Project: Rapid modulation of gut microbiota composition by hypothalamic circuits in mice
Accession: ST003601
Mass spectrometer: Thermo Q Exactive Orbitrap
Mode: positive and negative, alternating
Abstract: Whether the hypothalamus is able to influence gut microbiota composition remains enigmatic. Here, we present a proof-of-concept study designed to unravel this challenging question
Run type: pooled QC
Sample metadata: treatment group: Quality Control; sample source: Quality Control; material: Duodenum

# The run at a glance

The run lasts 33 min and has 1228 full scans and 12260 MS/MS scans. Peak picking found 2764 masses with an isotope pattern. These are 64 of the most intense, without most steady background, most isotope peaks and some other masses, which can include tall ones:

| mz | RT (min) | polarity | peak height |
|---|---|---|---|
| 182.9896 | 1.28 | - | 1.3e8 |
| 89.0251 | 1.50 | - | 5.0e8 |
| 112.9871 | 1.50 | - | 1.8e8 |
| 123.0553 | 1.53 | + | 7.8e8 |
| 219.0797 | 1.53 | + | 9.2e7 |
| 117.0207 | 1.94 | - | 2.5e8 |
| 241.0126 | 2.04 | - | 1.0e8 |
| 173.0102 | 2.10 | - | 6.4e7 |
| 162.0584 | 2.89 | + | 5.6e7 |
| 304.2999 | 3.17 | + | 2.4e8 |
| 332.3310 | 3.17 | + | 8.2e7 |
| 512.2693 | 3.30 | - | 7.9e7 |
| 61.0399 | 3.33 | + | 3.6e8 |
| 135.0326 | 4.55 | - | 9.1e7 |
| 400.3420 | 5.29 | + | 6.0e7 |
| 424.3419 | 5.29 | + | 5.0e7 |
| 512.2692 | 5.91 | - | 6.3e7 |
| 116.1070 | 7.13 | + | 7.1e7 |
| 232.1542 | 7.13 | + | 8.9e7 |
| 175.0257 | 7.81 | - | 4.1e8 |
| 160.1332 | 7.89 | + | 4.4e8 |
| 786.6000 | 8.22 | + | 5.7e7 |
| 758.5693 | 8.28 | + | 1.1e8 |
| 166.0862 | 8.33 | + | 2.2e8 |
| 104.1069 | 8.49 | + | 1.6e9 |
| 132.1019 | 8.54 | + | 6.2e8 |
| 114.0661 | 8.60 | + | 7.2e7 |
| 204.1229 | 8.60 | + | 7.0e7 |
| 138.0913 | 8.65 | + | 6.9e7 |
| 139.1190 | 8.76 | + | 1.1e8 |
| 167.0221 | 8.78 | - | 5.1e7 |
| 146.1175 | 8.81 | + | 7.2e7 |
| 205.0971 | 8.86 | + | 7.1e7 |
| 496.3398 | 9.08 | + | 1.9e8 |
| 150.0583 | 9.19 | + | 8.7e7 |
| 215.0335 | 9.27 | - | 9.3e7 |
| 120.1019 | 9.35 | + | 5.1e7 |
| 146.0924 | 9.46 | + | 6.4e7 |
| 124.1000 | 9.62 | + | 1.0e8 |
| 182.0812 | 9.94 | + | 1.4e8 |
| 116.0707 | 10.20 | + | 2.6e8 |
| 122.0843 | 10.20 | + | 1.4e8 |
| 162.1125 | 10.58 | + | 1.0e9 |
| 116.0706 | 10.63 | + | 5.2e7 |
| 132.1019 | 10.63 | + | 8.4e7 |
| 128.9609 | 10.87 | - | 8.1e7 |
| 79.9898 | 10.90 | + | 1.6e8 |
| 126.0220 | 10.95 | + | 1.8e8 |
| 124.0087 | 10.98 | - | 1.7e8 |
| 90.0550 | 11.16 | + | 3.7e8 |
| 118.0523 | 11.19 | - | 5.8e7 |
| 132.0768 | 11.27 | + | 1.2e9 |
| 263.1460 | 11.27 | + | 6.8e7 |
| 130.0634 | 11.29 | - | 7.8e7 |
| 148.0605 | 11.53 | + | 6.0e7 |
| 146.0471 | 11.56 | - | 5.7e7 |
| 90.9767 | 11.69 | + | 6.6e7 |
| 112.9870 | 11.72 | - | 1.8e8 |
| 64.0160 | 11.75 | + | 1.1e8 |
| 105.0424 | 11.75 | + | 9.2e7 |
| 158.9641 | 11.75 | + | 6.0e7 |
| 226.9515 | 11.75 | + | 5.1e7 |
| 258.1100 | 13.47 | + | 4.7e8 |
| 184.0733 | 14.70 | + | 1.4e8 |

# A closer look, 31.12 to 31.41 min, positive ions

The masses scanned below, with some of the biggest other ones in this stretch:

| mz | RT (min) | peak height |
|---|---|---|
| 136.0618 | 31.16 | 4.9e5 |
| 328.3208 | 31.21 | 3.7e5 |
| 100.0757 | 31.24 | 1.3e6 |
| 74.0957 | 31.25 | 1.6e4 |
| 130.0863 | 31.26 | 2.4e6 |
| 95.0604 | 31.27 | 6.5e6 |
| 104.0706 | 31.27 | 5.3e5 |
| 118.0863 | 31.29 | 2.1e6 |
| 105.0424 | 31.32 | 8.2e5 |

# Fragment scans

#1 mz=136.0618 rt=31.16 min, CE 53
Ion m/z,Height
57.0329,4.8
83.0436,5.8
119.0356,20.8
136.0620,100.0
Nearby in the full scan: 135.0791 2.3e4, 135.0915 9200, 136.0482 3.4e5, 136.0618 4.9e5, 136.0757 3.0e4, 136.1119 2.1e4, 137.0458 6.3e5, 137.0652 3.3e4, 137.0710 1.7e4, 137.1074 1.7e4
Composition C5H6N5+; not identified further. Estimated probability 1.00.
Assigned peaks: 119.0356 C5H3N4+; 136.0620 C5H6N5+ precursor

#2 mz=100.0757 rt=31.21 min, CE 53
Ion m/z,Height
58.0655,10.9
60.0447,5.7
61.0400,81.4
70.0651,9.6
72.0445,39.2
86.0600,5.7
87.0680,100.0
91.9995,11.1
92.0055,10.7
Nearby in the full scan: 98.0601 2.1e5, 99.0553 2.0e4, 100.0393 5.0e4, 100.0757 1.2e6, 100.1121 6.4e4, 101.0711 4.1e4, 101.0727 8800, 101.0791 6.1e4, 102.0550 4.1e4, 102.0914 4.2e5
Composition C5H10NO+; not identified further. Estimated probability 0.90.
Assigned peaks: 58.0655 C3H8N+; 60.0447 C2H6NO+; 70.0651 C4H8N+; 72.0445 C3H6NO+; 86.0600 C4H8NO+

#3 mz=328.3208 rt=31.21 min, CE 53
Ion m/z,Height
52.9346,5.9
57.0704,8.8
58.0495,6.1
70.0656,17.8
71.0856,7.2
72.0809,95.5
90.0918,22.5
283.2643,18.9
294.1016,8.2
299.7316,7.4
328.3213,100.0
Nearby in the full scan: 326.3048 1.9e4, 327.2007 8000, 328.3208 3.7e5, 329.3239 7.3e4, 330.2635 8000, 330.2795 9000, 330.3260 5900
Ion C20H42NO2+, likely [M+H]+ of C20H41NO2; structure open. Estimated probability 0.96. Class: Fatty Acyls.
Assigned peaks: 57.0704 C4H9+; 70.0656 C4H8N+; 71.0856 C5H11+; 72.0809 C4H10N+; 90.0918 C4H12NO+; 283.2643 C18H35O2+; 328.3213 C20H42NO2+ precursor
Chance of each structure for C20H41NO2 [M+H]+: 0.16 2-(dimethylamino)ethyl hexadecanoate, CCCCCCCCCCCCCCCC(=O)OCCN(C)C; 0.09 1-(dimethylamino)ethyl hexadecanoate, CCCCCCCCCCCCCCCC(=O)OC(C)N(C)C; 0.75 something else

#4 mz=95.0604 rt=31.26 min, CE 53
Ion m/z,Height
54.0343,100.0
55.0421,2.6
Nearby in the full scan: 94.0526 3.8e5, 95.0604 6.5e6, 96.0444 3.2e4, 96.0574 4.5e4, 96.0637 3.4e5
Composition C5H7N2+; not identified further. Estimated probability 1.00.
Assigned peaks: 54.0343 C3H4N+

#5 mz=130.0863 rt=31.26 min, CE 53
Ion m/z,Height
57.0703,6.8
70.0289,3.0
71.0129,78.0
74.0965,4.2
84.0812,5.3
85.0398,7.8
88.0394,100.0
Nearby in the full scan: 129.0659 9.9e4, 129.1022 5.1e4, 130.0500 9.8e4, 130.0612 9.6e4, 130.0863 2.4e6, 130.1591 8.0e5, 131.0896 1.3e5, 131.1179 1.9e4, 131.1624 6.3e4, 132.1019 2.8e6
Ion C6H12NO2+, likely [M+H]+ of C6H11NO2; structure open. Estimated probability 0.95.
Assigned peaks: 57.0703 C4H9+; 71.0129 C3H3O2+; 74.0965 C4H12N+; 84.0812 C5H10N+; 88.0394 C3H6NO2+
Chance of each structure for C6H11NO2 [M+H]+: 0.09 CC(C)NC(=O)C=CO (in silico); 0.03 3-propoxyprop-2-enamide, CCCOC=CC(N)=O; 0.03 3-hydroxy-N-propylprop-2-enamide, CCCNC(=O)C=CO; 0.85 something else

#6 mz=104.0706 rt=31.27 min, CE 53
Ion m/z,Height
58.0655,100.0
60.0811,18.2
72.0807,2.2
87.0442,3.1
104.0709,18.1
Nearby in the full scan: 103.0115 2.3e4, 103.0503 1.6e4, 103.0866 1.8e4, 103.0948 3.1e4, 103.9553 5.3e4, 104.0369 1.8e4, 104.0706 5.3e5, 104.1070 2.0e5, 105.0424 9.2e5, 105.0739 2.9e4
Ion C4H10NO2+, likely [M+H]+ of C4H9NO2; structure open. Estimated probability 0.98. Class: Carboxylic acids and derivatives.
Assigned peaks: 58.0655 C3H8N+; 60.0811 C3H10N+; 104.0709 C4H10NO2+ precursor
Chance of each structure for C4H9NO2 [M+H]+: 0.14 2-aminobutyric acid, CCC(N)C(=O)O; 0.86 something else

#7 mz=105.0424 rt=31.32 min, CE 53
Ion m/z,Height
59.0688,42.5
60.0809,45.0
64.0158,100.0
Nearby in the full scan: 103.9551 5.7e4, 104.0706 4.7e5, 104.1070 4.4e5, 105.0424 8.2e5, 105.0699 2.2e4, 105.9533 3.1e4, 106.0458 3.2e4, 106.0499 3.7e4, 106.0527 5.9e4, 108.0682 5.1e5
Composition C4H6N2Na+; not identified further. Another ion of the same compound would help confirm this. Estimated probability 0.92.
Assigned peaks: 64.0158 C2H3NNa+

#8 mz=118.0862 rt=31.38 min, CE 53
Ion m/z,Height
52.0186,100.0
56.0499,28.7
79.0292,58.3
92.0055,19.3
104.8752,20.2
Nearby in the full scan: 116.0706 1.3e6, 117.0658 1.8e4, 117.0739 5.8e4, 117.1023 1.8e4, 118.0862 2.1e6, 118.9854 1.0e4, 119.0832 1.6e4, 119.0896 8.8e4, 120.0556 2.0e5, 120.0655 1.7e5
Composition C5H12NO2+; not identified further. Estimated probability 0.99.
Assigned peaks: 52.0186 C3H2N+; 56.0499 C3H6N+

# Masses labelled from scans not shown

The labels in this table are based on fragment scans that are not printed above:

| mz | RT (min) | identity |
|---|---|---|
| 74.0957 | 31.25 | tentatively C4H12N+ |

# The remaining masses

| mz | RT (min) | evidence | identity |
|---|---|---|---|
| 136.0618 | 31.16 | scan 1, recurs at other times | C5H6N5+ (perhaps background, or a peak's tail) |
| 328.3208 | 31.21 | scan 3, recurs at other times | probably C20H41NO2 [M+H]+ (perhaps background, or a peak's tail) |
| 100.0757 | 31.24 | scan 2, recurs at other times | C5H10NO+ (perhaps background, or a peak's tail) |
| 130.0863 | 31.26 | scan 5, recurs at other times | probably C6H11NO2 [M+H]+ (perhaps background, or a peak's tail) |
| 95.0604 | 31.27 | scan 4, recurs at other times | C5H7N2+ (perhaps background, or a peak's tail) |
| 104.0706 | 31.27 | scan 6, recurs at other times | probably C4H9NO2 [M+H]+ (perhaps background, or a peak's tail) |
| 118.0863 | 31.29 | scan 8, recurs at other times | C5H12NO2+ (perhaps background, or a peak's tail) |
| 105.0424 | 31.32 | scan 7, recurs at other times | probably C4H6N2Na+ (perhaps background, or a peak's tail) |